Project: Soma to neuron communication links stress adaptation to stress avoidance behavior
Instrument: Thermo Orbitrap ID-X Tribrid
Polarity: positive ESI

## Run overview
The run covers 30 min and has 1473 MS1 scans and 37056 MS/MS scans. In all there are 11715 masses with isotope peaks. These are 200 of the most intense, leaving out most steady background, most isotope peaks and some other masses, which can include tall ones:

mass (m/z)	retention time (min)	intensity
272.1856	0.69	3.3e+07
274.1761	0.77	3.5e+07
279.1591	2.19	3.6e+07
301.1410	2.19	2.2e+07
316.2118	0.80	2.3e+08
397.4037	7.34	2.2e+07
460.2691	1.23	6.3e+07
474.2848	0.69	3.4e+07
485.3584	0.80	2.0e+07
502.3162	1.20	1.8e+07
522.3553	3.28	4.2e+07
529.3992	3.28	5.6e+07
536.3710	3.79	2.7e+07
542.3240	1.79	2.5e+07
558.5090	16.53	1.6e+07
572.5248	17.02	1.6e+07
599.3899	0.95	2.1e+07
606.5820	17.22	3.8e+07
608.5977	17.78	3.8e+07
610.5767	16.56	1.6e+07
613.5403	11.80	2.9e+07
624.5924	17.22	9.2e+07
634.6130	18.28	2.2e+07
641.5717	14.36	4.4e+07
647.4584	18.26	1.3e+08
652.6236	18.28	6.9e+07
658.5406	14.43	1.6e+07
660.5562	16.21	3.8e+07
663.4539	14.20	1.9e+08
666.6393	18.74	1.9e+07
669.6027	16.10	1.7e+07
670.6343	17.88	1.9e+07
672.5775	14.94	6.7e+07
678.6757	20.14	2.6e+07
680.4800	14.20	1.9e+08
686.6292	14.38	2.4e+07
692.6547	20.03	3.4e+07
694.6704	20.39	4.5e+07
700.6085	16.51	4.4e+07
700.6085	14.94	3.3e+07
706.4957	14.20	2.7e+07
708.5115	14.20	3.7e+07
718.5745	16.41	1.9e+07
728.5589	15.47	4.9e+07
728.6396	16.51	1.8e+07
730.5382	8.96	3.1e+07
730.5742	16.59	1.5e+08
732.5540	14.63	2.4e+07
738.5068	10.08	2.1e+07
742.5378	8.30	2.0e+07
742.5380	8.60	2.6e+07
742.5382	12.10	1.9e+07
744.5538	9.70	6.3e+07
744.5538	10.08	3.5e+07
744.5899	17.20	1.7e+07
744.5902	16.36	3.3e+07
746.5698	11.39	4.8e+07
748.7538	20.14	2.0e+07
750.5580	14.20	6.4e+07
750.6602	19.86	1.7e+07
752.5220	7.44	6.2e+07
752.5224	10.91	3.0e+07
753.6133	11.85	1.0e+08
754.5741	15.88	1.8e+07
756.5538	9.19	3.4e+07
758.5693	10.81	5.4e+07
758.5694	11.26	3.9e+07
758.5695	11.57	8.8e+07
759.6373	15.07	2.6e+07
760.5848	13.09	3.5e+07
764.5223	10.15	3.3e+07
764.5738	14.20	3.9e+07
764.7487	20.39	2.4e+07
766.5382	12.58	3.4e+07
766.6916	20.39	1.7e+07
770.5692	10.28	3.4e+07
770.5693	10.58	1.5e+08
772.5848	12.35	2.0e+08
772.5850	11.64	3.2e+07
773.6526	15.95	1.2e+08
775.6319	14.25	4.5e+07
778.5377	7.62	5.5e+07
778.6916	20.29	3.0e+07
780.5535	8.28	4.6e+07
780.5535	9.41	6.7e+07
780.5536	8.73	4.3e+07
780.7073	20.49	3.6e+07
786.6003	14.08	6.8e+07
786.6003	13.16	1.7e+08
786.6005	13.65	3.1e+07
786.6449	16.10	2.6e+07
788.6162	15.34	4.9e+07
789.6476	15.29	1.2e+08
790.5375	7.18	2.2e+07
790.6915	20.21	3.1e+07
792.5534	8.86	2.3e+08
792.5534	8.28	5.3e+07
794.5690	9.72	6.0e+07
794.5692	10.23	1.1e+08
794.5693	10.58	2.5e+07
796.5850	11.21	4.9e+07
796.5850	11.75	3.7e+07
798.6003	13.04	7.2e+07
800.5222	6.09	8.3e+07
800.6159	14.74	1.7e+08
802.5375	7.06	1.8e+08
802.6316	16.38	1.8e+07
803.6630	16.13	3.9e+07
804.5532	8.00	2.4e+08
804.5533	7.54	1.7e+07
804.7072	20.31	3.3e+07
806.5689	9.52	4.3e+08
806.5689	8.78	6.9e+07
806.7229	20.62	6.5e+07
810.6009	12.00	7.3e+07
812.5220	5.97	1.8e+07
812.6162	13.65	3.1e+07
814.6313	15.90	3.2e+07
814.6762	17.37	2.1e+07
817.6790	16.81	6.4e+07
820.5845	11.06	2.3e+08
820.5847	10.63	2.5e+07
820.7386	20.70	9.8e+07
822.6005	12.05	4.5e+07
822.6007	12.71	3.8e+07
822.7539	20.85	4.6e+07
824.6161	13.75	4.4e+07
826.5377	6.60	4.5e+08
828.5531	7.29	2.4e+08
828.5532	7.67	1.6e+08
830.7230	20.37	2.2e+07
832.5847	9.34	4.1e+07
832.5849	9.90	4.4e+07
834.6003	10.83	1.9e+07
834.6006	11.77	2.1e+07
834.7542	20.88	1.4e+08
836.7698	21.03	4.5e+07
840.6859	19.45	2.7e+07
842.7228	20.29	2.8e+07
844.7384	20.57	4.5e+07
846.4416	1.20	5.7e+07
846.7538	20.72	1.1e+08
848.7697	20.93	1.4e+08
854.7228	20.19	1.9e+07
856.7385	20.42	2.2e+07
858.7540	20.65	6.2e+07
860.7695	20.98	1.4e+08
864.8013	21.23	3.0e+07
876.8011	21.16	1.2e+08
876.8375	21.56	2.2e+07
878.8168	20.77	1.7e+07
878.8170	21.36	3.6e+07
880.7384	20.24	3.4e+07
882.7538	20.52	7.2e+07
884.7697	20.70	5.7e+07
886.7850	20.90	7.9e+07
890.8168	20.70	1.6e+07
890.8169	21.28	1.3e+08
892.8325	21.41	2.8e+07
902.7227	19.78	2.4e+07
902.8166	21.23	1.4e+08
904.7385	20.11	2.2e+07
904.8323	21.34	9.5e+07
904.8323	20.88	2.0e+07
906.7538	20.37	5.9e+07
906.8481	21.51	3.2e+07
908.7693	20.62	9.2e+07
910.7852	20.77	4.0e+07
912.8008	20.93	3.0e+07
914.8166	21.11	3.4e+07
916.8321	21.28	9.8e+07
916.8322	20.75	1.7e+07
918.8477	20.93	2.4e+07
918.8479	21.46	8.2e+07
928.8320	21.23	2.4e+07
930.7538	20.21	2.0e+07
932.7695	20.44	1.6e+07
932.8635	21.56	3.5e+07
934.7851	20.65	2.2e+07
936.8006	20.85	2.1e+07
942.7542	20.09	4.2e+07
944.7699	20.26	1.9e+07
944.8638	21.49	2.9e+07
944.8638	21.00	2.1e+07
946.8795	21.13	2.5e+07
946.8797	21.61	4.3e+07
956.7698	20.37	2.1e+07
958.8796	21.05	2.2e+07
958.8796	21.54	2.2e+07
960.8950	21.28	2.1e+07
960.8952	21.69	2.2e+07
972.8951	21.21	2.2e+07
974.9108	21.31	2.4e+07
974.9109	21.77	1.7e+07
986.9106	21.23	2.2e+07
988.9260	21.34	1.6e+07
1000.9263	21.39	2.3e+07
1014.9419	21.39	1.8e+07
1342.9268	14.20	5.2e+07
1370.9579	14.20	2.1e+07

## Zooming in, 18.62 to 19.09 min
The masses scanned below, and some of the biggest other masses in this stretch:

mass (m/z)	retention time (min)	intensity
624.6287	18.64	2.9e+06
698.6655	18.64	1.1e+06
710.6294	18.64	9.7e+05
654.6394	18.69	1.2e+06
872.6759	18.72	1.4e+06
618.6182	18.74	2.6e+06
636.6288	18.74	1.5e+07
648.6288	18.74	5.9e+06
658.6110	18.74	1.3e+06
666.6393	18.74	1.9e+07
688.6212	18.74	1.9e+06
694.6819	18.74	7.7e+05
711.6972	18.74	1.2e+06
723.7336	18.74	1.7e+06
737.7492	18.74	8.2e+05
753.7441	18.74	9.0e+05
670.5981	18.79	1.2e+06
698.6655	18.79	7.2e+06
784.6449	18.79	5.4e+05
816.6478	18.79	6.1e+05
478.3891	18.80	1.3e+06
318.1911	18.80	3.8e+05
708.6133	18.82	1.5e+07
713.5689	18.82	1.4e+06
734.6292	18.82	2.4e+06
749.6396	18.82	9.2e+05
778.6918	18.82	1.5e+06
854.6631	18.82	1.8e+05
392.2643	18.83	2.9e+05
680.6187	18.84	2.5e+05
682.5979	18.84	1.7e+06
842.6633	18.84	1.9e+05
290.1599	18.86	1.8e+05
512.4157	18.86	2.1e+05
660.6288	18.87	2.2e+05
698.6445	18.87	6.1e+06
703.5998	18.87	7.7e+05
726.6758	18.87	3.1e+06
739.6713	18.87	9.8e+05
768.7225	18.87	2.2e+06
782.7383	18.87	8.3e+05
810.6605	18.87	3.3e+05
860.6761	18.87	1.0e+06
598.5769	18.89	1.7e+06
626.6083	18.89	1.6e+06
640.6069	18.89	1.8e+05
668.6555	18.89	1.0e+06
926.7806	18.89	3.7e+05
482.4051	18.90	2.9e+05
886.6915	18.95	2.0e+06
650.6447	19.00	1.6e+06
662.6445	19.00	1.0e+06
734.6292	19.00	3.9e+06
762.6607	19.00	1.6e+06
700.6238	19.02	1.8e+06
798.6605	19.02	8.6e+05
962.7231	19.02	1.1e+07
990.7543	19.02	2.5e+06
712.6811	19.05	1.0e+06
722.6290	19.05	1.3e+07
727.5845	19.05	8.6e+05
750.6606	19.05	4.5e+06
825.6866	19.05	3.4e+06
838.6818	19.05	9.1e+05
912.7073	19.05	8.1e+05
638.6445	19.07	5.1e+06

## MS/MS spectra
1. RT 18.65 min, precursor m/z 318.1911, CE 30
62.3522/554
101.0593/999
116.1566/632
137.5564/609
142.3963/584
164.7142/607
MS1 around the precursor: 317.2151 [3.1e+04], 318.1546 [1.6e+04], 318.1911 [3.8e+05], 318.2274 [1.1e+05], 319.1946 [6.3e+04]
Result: Tentative composition C15H28NO6+. A better scan would help confirm this. Some main peaks are unassigned, so the spectrum may be mixed.

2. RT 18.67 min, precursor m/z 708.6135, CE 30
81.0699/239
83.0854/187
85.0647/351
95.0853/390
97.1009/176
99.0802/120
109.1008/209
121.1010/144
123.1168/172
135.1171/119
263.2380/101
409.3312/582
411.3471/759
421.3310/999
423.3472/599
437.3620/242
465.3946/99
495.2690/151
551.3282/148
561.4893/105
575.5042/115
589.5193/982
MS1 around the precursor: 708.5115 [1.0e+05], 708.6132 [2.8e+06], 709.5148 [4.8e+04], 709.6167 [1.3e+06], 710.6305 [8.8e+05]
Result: Lipid: TG 40:2 (C43H78O6, [M+NH4]+).
Annotated peaks: m/z 81.0699 C6H9+; m/z 83.0854 C6H11+; m/z 85.0647 C5H9O+; m/z 95.0853 C7H11+; m/z 97.1009 C7H13+; m/z 99.0802 C6H11O+; m/z 109.1008 C8H13+; m/z 121.1010 C9H13+; m/z 123.1168 C9H15+; m/z 135.1171 C10H15+; m/z 409.3312 C25H45O4+; m/z 411.3471 C25H47O4+; m/z 421.3310 C26H45O4+; m/z 423.3472 C26H47O4+; m/z 437.3620 C27H49O4+; m/z 575.5042 C37H67O4+; m/z 589.5193 C38H69O4+

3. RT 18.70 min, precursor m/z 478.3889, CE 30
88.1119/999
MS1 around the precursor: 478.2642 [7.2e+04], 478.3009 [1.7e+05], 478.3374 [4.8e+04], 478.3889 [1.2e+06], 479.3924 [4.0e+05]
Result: Ion formula C29H52NO4+; adduct and structure open. Class: Steroids and steroid derivatives.
Annotated peaks: m/z 88.1119 C5H14N+

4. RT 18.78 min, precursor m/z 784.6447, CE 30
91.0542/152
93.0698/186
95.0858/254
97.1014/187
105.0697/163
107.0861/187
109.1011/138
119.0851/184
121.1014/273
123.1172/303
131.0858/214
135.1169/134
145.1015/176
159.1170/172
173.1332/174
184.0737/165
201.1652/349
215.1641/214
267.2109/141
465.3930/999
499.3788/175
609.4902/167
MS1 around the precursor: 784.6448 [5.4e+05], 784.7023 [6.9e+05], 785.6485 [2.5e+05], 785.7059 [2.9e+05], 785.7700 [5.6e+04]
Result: Ion C49H86NO6+, likely [M+NH4]+ of C49H82O6; structure open. Class: Glycerolipids.
Annotated peaks: m/z 91.0542 C7H7+; m/z 93.0698 C7H9+; m/z 95.0858 C7H11+; m/z 97.1014 C7H13+; m/z 105.0697 C8H9+; m/z 107.0861 C8H11+; m/z 109.1011 C8H13+; m/z 119.0851 C9H11+; m/z 121.1014 C9H13+; m/z 123.1172 C9H15+; m/z 131.0858 C10H11+; m/z 135.1169 C10H15+; m/z 145.1015 C11H13+; m/z 159.1170 C12H15+; m/z 173.1332 C13H17+; m/z 215.1641 C12H23O3+; m/z 267.2109 C20H27+; m/z 465.3930 C29H53O4+; m/z 499.3788 C32H51O4+

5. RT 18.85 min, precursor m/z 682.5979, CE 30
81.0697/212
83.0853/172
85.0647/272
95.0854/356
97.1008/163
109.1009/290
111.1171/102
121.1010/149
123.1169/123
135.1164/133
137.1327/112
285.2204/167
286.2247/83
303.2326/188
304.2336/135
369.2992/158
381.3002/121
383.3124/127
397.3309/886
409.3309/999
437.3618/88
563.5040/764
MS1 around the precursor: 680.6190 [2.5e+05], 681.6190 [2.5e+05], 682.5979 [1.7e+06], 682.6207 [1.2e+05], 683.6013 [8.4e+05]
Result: Tentative composition C41H80NO6+.
Annotated peaks: m/z 81.0697 C6H9+; m/z 83.0853 C6H11+; m/z 85.0647 C5H9O+; m/z 95.0854 C7H11+; m/z 97.1008 C7H13+; m/z 109.1009 C8H13+; m/z 111.1171 C8H15+; m/z 121.1010 C9H13+; m/z 123.1169 C9H15+; m/z 135.1164 C10H15+; m/z 137.1327 C10H17+; m/z 285.2204 C20H29O+; m/z 369.2992 C22H41O4+; m/z 381.3002 C23H41O4+; m/z 397.3309 C24H45O4+; m/z 409.3309 C25H45O4+; m/z 437.3618 C27H49O4+; m/z 563.5040 C36H67O4+

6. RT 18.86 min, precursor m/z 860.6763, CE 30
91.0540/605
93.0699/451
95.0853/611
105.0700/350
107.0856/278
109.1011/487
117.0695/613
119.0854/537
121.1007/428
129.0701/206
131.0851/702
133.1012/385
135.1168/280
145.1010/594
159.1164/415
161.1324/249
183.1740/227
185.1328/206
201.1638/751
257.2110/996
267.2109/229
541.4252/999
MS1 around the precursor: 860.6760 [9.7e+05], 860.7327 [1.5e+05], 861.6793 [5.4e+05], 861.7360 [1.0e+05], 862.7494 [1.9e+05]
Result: Ion C55H90NO6+, likely [M+NH4]+ of C55H86O6; structure open. Class: Glycerolipids.
Annotated peaks: m/z 91.0540 C7H7+; m/z 93.0699 C7H9+; m/z 95.0853 C7H11+; m/z 105.0700 C8H9+; m/z 107.0856 C8H11+; m/z 109.1011 C8H13+; m/z 117.0695 C9H9+; m/z 119.0854 C9H11+; m/z 121.1007 C9H13+; m/z 129.0701 C10H9+; m/z 131.0851 C10H11+; m/z 133.1012 C10H13+; m/z 135.1168 C10H15+; m/z 145.1010 C11H13+; m/z 159.1164 C12H15+; m/z 161.1324 C12H17+; m/z 183.1740 C12H23O+; m/z 185.1328 C14H17+; m/z 201.1638 C15H21+; m/z 257.2110 C15H29O3+; m/z 267.2109 C20H27+; m/z 541.4252 C35H57O4+

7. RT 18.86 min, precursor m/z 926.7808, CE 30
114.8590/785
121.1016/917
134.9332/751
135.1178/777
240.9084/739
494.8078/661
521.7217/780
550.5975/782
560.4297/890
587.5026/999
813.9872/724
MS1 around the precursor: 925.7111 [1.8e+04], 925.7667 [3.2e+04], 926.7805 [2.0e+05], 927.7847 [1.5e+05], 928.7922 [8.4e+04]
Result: Tentative composition C58H104NO7+.

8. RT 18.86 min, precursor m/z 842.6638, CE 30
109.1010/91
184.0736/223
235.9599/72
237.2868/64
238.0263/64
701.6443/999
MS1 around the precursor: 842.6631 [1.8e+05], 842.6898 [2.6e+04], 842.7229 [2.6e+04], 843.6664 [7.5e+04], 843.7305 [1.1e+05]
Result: Ion formula C48H93NO8P+; adduct and structure open. Class: Glycerophospholipids.
Annotated peaks: m/z 109.1010 C8H13+; m/z 184.0736 C5H15NO4P+; m/z 238.0263 C10H9NO4P+; m/z 701.6443 C46H85O4+

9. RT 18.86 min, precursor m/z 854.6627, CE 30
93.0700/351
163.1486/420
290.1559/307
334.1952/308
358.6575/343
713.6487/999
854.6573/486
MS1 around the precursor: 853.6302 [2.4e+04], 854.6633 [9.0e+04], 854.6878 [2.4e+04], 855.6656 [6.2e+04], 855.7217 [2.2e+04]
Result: Tentative composition C49H93NO8P+.

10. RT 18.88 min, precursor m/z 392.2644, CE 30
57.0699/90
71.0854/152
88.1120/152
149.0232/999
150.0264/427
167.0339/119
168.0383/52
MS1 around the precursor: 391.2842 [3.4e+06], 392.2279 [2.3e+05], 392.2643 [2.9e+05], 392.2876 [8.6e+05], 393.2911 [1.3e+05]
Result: Tentative composition C19H38NO7+. This ion alone may not settle the call. The spectrum may be mixed.
Annotated peaks: m/z 57.0699 C4H9+; m/z 71.0854 C5H11+; m/z 88.1120 C5H14N+; m/z 149.0232 C8H5O3+; m/z 167.0339 C8H7O4+

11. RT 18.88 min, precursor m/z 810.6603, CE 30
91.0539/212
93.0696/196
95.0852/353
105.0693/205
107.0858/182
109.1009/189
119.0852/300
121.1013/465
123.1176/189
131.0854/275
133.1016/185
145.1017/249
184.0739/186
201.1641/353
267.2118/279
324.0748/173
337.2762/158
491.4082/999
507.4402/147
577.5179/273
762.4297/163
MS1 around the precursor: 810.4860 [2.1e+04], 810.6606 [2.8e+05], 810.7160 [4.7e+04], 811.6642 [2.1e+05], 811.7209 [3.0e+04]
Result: Tentative composition C51H88NO6+.
Annotated peaks: m/z 91.0539 C7H7+; m/z 93.0696 C7H9+; m/z 95.0852 C7H11+; m/z 105.0693 C8H9+; m/z 107.0858 C8H11+; m/z 109.1009 C8H13+; m/z 119.0852 C9H11+; m/z 121.1013 C9H13+; m/z 123.1176 C9H15+; m/z 131.0854 C10H11+; m/z 133.1016 C10H13+; m/z 145.1017 C11H13+; m/z 201.1641 C15H21+; m/z 337.2762 C24H35N+•; m/z 491.4082 C31H55O4+; m/z 507.4402 C32H59O4+; m/z 577.5179 C37H69O4+

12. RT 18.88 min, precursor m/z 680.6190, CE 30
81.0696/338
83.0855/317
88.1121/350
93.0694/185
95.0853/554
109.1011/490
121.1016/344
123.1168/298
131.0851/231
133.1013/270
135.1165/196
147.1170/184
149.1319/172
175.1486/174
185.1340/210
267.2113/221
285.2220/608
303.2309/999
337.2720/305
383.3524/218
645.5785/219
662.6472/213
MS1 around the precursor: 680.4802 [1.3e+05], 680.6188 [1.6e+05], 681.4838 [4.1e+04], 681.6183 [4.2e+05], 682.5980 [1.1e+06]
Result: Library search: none. No confident formula. Fragments with one fitting formula: 149.1319 C11H17+, 147.1170 C11H15+, 135.1165 C10H15+, 133.1013 C10H13+, 131.0851 C10H11+, 123.1168 C9H15+, 109.1011 C8H13+, 95.0853 C7H11+, 93.0694 C7H9+, 88.1121 C5H14N+, 83.0855 C6H11+, 81.0696 C6H9+. The spectrum may be mixed.

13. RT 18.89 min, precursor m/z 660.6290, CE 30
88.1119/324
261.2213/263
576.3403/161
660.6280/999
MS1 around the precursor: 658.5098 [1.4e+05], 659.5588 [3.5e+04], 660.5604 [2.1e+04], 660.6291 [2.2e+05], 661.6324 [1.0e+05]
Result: Probably Cer 41:0;O2, C41H83NO3, as [M+Na]+. This ion alone may not settle the call.
Annotated peaks: m/z 88.1119 C5H14N+; m/z 261.2213 C18H29O+; m/z 660.6280 C41H83NNaO3+ (precursor)

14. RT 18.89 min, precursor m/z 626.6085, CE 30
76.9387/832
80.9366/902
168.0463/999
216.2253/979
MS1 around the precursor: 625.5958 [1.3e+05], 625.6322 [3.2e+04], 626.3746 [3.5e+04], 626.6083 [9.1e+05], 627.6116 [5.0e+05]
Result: Tentative composition C39H80NO4+. A better scan would help confirm this. Some main peaks are unassigned, so the spectrum may be mixed.

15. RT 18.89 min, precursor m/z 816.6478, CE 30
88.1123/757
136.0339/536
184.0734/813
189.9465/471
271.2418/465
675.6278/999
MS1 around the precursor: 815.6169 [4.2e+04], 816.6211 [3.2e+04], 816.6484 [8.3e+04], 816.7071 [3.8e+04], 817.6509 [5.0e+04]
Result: Tentative composition C46H91NO8P+.
Annotated peaks: m/z 88.1123 C5H14N+; m/z 184.0734 C5H15NO4P+; m/z 271.2418 C20H31+; m/z 675.6278 C44H83O4+

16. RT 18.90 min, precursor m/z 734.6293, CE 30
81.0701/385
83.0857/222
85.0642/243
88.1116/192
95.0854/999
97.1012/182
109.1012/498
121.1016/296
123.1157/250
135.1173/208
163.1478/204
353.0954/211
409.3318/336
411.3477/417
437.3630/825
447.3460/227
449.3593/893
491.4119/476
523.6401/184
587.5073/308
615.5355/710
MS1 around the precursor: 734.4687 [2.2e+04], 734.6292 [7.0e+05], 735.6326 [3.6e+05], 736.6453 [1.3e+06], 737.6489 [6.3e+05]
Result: Tentative composition C45H84NO6+.
Annotated peaks: m/z 81.0701 C6H9+; m/z 83.0857 C6H11+; m/z 85.0642 C5H9O+; m/z 95.0854 C7H11+; m/z 97.1012 C7H13+; m/z 109.1012 C8H13+; m/z 121.1016 C9H13+; m/z 123.1157 C9H15+; m/z 135.1173 C10H15+; m/z 163.1478 C12H19+; m/z 437.3630 C27H49O4+; m/z 447.3460 C28H47O4+; m/z 615.5355 C40H71O4+

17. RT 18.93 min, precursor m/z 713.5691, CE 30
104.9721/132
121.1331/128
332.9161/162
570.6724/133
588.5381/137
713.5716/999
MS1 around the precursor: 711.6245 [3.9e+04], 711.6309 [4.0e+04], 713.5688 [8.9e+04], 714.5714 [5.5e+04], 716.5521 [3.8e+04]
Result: This mass peaks at the same time as that of scan 2, and the two masses fit one molecule, C43H78O6, as [M+NH4]+ there and [M+Na]+ here. So this ion is probably C43H78NaO6+.

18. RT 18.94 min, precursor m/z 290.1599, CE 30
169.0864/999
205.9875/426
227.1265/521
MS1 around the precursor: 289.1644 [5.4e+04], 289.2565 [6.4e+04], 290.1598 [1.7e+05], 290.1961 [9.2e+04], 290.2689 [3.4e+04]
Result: Tentative composition C13H24NO6+.
Annotated peaks: m/z 169.0864 C9H13O3+; m/z 227.1265 C12H19O4+ (CH5NO2 lost)

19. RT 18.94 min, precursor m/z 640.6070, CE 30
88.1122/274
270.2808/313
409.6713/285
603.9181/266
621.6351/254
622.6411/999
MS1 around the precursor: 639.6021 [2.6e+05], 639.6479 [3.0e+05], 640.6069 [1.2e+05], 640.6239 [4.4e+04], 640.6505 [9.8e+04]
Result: Likely inorganic or metal-containing ion. The spectrum may be mixed.

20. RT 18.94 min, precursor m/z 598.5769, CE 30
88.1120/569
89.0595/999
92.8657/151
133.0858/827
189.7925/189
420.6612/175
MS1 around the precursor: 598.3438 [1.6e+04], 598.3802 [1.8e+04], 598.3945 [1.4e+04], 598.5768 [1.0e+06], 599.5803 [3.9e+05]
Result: Tentative composition C37H76NO4+.

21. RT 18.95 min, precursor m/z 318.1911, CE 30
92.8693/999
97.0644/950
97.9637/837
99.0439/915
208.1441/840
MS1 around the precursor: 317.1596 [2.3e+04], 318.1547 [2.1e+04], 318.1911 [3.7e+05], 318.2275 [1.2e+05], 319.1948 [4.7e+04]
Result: Ion formula C15H28NO6+; adduct and structure open. A better scan would help confirm this.

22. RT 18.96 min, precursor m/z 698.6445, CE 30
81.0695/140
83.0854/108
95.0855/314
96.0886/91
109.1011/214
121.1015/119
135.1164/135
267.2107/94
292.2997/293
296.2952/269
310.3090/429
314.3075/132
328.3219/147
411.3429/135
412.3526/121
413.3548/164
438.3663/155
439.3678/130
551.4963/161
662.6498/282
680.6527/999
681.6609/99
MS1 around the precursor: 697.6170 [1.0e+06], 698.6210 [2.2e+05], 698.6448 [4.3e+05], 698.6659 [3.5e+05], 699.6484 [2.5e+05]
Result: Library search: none. No confident formula. Fragments with one fitting formula: 135.1164 C10H15+, 109.1011 C8H13+, 95.0855 C7H11+, 83.0854 C6H11+, 81.0695 C6H9+. The spectrum may be mixed.

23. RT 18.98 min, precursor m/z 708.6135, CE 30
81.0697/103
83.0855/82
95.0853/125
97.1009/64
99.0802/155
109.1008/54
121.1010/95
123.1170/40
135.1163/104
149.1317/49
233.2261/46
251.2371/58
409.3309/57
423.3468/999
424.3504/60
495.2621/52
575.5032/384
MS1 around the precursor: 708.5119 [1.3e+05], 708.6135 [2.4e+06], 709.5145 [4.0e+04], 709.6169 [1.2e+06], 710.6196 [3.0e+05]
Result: Lipid: TG 40:2 (C43H78O6, [M+NH4]+). Sum composition; the individual chains are not resolved.
Annotated peaks: m/z 81.0697 C6H9+; m/z 83.0855 C6H11+; m/z 95.0853 C7H11+; m/z 97.1009 C7H13+; m/z 99.0802 C6H11O+; m/z 109.1008 C8H13+; m/z 121.1010 C9H13+; m/z 123.1170 C9H15+; m/z 135.1163 C10H15+; m/z 149.1317 C11H17+; m/z 233.2261 C17H29+; m/z 251.2371 C17H31O+; m/z 409.3309 C25H45O4+; m/z 423.3468 C26H47O4+; m/z 575.5032 C37H67O4+

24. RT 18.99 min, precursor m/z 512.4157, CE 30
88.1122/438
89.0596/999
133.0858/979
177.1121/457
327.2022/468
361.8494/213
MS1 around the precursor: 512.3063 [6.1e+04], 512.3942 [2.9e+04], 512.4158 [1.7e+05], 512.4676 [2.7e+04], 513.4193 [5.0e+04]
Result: Ion formula C26H58NO8+; adduct and structure open. Class: Organooxygen compounds.
Annotated peaks: m/z 89.0596 C4H9O2+; m/z 133.0858 C6H13O3+; m/z 177.1121 C8H17O4+

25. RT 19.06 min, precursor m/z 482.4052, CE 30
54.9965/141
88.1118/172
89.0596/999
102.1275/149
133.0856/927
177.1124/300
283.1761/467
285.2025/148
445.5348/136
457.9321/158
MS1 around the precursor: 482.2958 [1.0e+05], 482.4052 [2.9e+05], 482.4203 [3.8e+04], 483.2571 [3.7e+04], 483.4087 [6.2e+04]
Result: Ion C25H56NO7+, likely [M+NH4]+ of C25H52O7; structure open. Class: Organooxygen compounds.
Candidates for C25H52O7 [M+NH4]+, with the chance of each: CCCCCCCCCCCCCOCCOCCOCCOCCOCCOCCO: 0.28; CCCCCCCCCCCC(C)OCCOCCOCCOCCOCCOCCO (in silico): 0.06; none of these: 0.66

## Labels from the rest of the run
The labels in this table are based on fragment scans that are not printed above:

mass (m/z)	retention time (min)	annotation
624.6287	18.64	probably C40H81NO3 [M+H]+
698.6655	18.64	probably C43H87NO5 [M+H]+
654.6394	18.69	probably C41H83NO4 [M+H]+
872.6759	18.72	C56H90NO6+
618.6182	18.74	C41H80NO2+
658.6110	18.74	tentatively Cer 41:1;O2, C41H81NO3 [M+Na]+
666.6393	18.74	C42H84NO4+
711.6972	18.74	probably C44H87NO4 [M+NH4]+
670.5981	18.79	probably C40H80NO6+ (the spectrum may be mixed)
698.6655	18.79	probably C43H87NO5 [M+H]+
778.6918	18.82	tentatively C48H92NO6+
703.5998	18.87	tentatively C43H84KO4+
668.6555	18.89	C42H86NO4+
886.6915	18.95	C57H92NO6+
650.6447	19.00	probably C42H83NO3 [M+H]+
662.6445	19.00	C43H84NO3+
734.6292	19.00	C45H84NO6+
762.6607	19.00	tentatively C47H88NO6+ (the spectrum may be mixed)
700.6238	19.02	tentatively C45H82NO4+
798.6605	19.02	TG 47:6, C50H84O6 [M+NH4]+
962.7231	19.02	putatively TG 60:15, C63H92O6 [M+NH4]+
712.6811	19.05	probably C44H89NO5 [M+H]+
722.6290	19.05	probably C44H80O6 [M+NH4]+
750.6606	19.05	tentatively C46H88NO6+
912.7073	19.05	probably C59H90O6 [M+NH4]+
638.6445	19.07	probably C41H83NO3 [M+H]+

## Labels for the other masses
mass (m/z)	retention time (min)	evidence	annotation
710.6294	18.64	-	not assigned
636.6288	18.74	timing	probably [M+H]+ of the molecule that gives 658.6110 (tentatively Cer 41:1;O2)
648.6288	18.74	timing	probably [M+H-H2O]+ of the molecule that gives 666.6393 (C42H83NO4)
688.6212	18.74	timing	probably [M+Na]+ of the molecule that gives 666.6393 (C42H83NO4)
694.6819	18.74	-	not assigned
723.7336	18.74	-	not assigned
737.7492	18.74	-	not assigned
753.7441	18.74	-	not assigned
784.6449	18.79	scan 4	probably C49H82O6 [M+NH4]+
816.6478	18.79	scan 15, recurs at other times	tentatively C46H91NO8P+ (perhaps background, or a peak's tail)
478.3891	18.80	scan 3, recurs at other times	C29H52NO4+ (perhaps background, or a peak's tail)
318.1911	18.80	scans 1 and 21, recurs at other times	tentatively C15H28NO6+ (the spectrum may be mixed) (perhaps background, or a peak's tail)
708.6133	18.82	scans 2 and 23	TG 40:2, C43H78O6 [M+NH4]+
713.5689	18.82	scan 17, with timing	probably [M+Na]+ of the molecule that gives 708.6133 (TG 40:2)
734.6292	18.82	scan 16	tentatively C45H84NO6+
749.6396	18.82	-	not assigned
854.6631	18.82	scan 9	tentatively C49H93NO8P+
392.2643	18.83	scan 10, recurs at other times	tentatively C19H38NO7+ (the spectrum may be mixed) (perhaps background, or a peak's tail)
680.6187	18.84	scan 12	not assigned
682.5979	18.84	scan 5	tentatively C41H80NO6+
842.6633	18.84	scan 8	C48H93NO8P+
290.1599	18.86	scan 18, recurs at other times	tentatively C13H24NO6+ (perhaps background, or a peak's tail)
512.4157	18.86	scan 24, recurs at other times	C26H58NO8+ (perhaps background, or a peak's tail)
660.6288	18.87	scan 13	likely Cer 41:0;O2, C41H83NO3 [M+Na]+
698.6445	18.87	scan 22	not assigned
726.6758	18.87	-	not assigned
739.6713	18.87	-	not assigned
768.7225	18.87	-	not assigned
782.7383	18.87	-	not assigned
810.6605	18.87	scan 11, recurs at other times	tentatively C51H88NO6+ (perhaps background, or a peak's tail)
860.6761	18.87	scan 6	probably C55H86O6 [M+NH4]+
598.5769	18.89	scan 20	tentatively C37H76NO4+
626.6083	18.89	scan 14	tentatively C39H80NO4+ (the spectrum may be mixed)
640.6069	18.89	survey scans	probably an isotope peak of 639.6031
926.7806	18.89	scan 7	tentatively C58H104NO7+
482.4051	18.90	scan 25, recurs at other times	probably C25H52O7 [M+NH4]+ (perhaps background, or a peak's tail)
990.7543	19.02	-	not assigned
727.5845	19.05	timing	probably [M+Na]+ of the molecule that gives 722.6290 (C44H80O6)
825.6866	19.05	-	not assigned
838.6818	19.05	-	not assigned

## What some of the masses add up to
- At 18.74 min, 2 masses probably come from one molecule, tentatively Cer 41:1;O2 (C41H81NO3): 658.6110 [M+Na]+ and 636.6288 [M+H]+.
- At 18.74 min, 3 masses probably come from one molecule, C42H83NO4: 666.6393 [M+H]+, 688.6212 [M+Na]+ and 648.6288 [M+H-H2O]+.
- At 18.82 min, 2 masses probably come from one molecule, TG 40:2 (C43H78O6): 708.6133 [M+NH4]+ and 713.5689 [M+Na]+.
- At 19.05 min, 2 masses probably come from one molecule, C44H80O6: 722.6290 [M+NH4]+ and 727.5845 [M+Na]+.